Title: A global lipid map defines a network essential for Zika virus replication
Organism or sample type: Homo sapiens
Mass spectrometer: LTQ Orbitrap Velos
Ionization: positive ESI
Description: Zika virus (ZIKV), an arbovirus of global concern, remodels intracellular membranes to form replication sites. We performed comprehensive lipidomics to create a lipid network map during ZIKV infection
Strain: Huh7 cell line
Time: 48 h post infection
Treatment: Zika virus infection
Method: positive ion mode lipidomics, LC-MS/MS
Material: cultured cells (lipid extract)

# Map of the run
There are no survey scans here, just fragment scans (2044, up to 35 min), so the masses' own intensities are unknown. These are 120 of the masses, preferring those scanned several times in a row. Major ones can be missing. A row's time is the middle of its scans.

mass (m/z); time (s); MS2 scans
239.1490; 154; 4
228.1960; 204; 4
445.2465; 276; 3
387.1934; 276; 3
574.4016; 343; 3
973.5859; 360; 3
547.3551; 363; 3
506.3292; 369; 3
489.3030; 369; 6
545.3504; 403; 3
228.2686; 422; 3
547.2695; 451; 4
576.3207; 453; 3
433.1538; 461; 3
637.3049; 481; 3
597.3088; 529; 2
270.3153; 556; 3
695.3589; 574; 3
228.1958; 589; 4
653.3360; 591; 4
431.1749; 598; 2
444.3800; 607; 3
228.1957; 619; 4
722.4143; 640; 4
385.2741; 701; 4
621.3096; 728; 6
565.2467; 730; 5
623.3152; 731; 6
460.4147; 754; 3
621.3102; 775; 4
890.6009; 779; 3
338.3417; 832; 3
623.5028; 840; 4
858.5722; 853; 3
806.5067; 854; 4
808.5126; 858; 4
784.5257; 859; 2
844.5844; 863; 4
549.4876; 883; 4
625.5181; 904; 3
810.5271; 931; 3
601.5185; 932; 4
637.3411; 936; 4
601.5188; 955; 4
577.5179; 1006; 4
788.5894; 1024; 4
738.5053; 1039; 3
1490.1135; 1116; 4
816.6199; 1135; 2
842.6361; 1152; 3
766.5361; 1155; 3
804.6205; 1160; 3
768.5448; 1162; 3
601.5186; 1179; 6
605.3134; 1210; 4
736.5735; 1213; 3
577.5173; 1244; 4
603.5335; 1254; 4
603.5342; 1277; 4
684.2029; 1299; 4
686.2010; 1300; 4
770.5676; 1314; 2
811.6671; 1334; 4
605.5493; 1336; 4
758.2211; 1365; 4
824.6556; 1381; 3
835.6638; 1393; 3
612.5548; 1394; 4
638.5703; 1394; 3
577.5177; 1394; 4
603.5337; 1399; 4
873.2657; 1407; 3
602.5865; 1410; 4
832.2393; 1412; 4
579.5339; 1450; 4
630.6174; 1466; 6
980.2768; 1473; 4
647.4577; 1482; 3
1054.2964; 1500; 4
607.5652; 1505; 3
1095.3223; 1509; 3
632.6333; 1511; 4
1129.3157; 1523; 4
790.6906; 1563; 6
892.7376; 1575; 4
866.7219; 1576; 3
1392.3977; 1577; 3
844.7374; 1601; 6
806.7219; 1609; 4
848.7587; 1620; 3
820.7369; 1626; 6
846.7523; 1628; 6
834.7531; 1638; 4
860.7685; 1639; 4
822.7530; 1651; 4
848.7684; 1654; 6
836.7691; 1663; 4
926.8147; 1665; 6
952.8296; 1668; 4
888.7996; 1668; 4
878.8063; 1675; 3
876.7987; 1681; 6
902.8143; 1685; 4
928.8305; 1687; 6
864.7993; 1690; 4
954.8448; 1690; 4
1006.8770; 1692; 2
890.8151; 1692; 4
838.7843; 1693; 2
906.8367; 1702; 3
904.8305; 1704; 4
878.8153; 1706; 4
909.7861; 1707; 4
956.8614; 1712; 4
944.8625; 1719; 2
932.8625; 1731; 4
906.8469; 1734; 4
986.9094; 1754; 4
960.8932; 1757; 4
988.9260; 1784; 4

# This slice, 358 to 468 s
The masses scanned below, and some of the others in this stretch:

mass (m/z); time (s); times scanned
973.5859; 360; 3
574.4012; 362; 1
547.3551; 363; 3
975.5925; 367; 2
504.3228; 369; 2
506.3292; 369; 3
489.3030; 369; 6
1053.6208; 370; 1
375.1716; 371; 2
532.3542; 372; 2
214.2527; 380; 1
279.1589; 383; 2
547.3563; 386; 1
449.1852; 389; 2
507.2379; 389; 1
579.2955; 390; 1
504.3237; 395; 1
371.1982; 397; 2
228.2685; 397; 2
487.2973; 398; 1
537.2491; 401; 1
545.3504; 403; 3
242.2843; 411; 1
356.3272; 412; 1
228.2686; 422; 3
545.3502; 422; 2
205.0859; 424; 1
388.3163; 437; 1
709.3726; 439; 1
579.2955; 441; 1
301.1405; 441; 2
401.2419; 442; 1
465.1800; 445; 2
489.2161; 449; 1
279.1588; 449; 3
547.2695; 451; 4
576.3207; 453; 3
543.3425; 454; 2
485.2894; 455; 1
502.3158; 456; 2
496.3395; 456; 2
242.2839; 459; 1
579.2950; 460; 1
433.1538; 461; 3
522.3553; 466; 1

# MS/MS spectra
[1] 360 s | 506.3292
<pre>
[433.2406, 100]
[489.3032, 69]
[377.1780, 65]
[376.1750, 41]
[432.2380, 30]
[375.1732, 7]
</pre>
Tentative formulas, best first: C29H48NO4S+, score 0.61. Assuming C29H48NO4S+: peaks explained: 489.3032 C29H45O4S+, 433.2406 C25H37O4S+, 377.1780 C21H29O4S+. Mass differences fit NH3 to 489.3032.

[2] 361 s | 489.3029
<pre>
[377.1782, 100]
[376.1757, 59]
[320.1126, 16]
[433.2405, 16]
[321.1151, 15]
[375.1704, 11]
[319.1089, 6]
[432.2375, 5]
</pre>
Ion formula probably C29H44O4P+. The selected precursor is its M+2 isotope peak.

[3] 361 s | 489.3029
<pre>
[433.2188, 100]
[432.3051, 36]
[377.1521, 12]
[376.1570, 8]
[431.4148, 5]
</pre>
Ion formula probably C29H44O4P+. The selected precursor is its M+2 isotope peak.

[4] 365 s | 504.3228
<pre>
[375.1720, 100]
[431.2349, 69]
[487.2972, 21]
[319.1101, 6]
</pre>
Ion formula probably C29H47NO4P+.
Peak formulas, by exact mass:
- m/z 319.1101 C17H20O4P+
- m/z 375.1720 C21H28O4P+
- m/z 431.2349 C25H36O4P+ (loss of C4H11N)
- m/z 487.2972 C29H44O4P+ (loss of NH3)
Structure candidates for C29H43O4P [M+NH4]+, most likely first:
- CC(C)(C)c1cc2c(c(C(C)(C)C)c1)OP(=O)(O)Oc1c(cc(C(C)(C)C)cc1C(C)(C)C)C2 47%
- other 53%

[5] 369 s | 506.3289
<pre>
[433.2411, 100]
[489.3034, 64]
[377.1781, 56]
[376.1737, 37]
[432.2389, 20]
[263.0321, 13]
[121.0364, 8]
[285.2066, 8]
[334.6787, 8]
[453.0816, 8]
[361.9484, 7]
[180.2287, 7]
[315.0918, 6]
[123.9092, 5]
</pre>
Tentative formulas, best first: C29H48NO4S+, score 0.51; C23H49NNaO9+, score 0.10. Assuming C29H48NO4S+: assigned ions: 489.3034 C29H45O4S+, 433.2411 C25H37O4S+, 377.1781 C21H29O4S+, 285.2066 C16H29O4+. Mass differences fit NH3 to 489.3034.

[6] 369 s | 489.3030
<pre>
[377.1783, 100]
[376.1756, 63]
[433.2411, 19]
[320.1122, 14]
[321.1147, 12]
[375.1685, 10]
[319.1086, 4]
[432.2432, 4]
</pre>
Ion formula probably C29H44O4P+. The selected precursor is its M+2 isotope peak.

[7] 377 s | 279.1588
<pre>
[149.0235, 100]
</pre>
Likely formula C16H22O4 ([M+H]+, ion C16H23O4+). Likely class: Benzene and substituted derivatives.
Peak formulas, by exact mass:
- m/z 149.0235 C8H5O3+
Structure candidates for C16H22O4 [M+H]+, most likely first:
- Dibutyl phthalate, CCCCOC(=O)c1ccccc1C(=O)OCCCC 29%
- Diisobutyl phthalate, CC(C)COC(=O)c1ccccc1C(=O)OCC(C)C 7%
- Octyl hydrogen phthalate, CCCCCCCCOC(=O)c1ccccc1C(=O)O 6%
- other 58%

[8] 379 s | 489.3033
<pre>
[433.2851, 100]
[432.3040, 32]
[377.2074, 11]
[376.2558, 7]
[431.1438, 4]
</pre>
Likely formula C29H43O4P ([M+H]+, ion C29H44O4P+). The selected precursor is its M+2 isotope peak.

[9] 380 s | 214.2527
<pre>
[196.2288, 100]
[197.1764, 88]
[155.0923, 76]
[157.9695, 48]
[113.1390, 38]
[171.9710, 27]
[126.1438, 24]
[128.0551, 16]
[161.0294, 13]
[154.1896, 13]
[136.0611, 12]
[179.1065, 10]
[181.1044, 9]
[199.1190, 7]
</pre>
Ion formula probably C14H32N+. Some main peaks are unassigned, so the spectrum may be mixed.

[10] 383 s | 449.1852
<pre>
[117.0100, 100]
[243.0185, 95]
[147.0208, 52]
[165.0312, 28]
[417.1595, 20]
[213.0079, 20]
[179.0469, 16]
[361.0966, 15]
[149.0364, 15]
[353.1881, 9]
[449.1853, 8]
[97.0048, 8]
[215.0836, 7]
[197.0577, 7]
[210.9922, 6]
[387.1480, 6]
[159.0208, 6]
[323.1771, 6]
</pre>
Ion formula probably C20H35O7P2+.
Peak formulas, by exact mass:
- m/z 97.0048 CH6O3P+
- m/z 147.0208 C5H8O3P+
- m/z 149.0364 C5H10O3P+
- m/z 159.0208 C6H8O3P+
- m/z 165.0312 C5H10O4P+
- m/z 179.0469 C6H12O4P+
- m/z 210.9922 C5H9O5P2+
- m/z 213.0079 C5H11O5P2+
- m/z 215.0836 C10H16O3P+
- m/z 243.0185 C6H13O6P2+
- m/z 323.1771 C18H28O3P+
- m/z 353.1881 C19H30O4P+ (loss of CH5O3P)
- m/z 361.0966 C15H23O6P2+ (loss of C5H12O)
- m/z 387.1480 C18H29O5P2+ (loss of C2H6O2)
- m/z 417.1595 C19H31O6P2+ (loss of CH4O)
- m/z 449.1853 C20H35O7P2+ precursor

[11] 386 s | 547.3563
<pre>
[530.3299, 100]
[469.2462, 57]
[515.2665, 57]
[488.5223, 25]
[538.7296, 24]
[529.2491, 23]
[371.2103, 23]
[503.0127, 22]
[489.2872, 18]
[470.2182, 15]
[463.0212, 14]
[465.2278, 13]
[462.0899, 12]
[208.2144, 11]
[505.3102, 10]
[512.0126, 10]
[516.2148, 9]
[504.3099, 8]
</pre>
Mass differences fit NH3 to 530.3299, C3H6 to 505.3102.

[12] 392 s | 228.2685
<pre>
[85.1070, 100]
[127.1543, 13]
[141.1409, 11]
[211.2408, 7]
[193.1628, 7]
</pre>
Ion formula probably C15H34N+. Some main peaks are unassigned, so the spectrum may be mixed.

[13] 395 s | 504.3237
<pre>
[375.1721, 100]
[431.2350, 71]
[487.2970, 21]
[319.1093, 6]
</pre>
Ion formula probably C29H47NO4P+.
Peak formulas, by exact mass:
- m/z 319.1093 C17H20O4P+
- m/z 375.1721 C21H28O4P+
- m/z 431.2350 C25H36O4P+ (loss of C4H11N)
- m/z 487.2970 C29H44O4P+ (loss of NH3)
Structure candidates for C29H43O4P [M+NH4]+, most likely first:
- CC(C)(C)c1cc2c(c(C(C)(C)C)c1)OP(=O)(O)Oc1c(cc(C(C)(C)C)cc1C(C)(C)C)C2 47%
- other 53%

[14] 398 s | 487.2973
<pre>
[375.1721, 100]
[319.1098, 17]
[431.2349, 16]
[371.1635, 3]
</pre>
Likely formula C29H43O4P ([M+H]+, ion C29H44O4P+). Likely class: Organic phosphoric acids and derivatives.
Peak formulas, by exact mass:
- m/z 319.1098 C17H20O4P+
- m/z 375.1721 C21H28O4P+
- m/z 431.2349 C25H36O4P+ (loss of C4H8)
Structure candidates for C29H43O4P [M+H]+, most likely first:
- CC(C)(C)c1cc2c(c(C(C)(C)C)c1)OP(=O)(O)Oc1c(cc(C(C)(C)C)cc1C(C)(C)C)C2 47%
- other 53%

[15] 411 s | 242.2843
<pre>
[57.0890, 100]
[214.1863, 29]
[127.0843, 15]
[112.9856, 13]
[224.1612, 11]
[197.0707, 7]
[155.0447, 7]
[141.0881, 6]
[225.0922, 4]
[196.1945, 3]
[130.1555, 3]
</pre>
Ion formula probably C16H36N+. This scan alone may not settle the call.

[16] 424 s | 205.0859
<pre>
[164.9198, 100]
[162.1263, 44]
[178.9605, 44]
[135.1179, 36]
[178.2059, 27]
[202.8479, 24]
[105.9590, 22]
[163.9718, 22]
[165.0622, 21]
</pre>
Reads as inorganic or metal-containing ion. This scan alone may not settle the call.

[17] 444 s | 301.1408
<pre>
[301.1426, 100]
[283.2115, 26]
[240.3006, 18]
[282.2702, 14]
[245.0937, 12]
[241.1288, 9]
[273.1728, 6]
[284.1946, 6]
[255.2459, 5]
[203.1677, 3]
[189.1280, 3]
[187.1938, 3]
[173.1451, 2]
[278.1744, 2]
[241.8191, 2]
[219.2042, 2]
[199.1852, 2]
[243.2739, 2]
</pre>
Composition C16H22NaO4+; not identified further. This ion alone may not settle the call.

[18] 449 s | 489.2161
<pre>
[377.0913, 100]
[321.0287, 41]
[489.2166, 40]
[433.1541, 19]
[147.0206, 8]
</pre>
Tentative formulas, best first: C23H39O7P2+, score 0.27. Mass differences fit C4H8 to 433.1541.

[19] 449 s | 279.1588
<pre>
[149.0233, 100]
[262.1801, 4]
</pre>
Likely formula C16H22O4 ([M+H]+, ion C16H23O4+). Likely class: Benzene and substituted derivatives.
Peak formulas, by exact mass:
- m/z 149.0233 C8H5O3+
Structure candidates for C16H22O4 [M+H]+, most likely first:
- Dibutyl phthalate, CCCCOC(=O)c1ccccc1C(=O)OCCCC 29%
- Diisobutyl phthalate, CC(C)COC(=O)c1ccccc1C(=O)OCC(C)C 8%
- Octyl hydrogen phthalate, CCCCCCCCOC(=O)c1ccccc1C(=O)O 6%
- other 57%

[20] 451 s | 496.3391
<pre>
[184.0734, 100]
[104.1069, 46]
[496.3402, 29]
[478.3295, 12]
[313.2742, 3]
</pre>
Lipid: LPC 16:0 (C24H50NO7P, [M+H]+).
Peak formulas, by exact mass:
- m/z 104.1069 C5H14NO+
- m/z 184.0734 C5H15NO4P+
- m/z 478.3295 C24H49NO6P+ (loss of H2O)
- m/z 496.3402 C24H51NO7P+ precursor

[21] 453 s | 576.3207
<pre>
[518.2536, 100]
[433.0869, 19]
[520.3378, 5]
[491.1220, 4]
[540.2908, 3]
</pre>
Tentative formulas, best first: C28H52NO7P2+, score 0.12.

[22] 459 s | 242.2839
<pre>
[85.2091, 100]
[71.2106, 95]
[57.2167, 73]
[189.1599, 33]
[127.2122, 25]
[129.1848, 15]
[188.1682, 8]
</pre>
Composition C16H36N+; not identified further. This scan alone may not settle the call.

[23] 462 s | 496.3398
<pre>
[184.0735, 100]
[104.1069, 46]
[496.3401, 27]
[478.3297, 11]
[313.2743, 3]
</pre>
Fragments are those of a lysophosphatidylcholine. Mass fits LPC 16:0, C24H50NO7P, as [M+H]+.
Peak formulas, by exact mass:
- m/z 104.1069 C5H14NO+
- m/z 184.0735 C5H15NO4P+
- m/z 478.3297 C24H49NO6P+ (loss of H2O)
- m/z 496.3401 C24H51NO7P+ precursor

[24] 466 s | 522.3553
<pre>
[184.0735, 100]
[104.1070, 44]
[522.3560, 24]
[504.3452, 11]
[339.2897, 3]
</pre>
LPC 18:1, C26H52NO7P, [M+H]+; lysophosphatidylcholine by its class-specific fragments.
Peak formulas, by exact mass:
- m/z 104.1070 C5H14NO+
- m/z 184.0735 C5H15NO4P+
- m/z 504.3452 C26H51NO6P+ (loss of H2O)
- m/z 522.3560 C26H53NO7P+ precursor

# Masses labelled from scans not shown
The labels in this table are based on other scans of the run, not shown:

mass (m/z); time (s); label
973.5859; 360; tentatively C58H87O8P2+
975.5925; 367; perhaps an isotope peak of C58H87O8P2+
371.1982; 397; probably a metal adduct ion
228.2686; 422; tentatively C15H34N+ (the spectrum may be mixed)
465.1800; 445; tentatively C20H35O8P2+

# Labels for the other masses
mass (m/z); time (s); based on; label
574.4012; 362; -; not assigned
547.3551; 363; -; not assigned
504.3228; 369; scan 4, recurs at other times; tentatively C29H47NO4P+ (perhaps background, or a peak's tail)
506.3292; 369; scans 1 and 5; not assigned
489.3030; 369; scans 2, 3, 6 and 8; perhaps an isotope peak of C29H44O4P+
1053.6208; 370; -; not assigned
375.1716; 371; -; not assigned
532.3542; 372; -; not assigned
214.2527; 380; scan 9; tentatively C14H32N+ (the spectrum may be mixed)
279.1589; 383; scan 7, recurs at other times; probably C16H22O4 [M+H]+ (perhaps background, or a peak's tail)
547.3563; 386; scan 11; not assigned
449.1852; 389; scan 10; tentatively C20H35O7P2+
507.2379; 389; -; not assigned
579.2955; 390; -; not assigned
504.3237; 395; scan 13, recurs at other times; tentatively C29H47NO4P+ (perhaps background, or a peak's tail)
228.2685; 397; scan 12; tentatively C15H34N+ (the spectrum may be mixed)
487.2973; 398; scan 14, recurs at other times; probably C29H43O4P [M+H]+ (perhaps background, or a peak's tail)
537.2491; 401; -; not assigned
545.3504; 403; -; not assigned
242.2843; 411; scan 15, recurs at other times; tentatively C16H36N+ (perhaps background, or a peak's tail)
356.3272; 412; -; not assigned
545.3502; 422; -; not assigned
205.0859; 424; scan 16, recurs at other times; probably an inorganic or metal-containing ion (perhaps background, or a peak's tail)
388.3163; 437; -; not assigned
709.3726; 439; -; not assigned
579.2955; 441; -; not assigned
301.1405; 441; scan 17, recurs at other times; probably C16H22NaO4+ (perhaps background, or a peak's tail)
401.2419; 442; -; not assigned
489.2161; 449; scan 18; not assigned
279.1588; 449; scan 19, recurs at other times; probably C16H22O4 [M+H]+ (perhaps background, or a peak's tail)
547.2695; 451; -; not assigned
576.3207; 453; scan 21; not assigned
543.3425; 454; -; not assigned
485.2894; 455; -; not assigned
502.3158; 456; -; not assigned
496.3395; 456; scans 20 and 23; LPC 16:0, C24H50NO7P [M+H]+
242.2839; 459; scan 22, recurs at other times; probably C16H36N+ (perhaps background, or a peak's tail)
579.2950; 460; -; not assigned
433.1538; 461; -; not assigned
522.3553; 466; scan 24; LPC 18:1, C26H52NO7P [M+H]+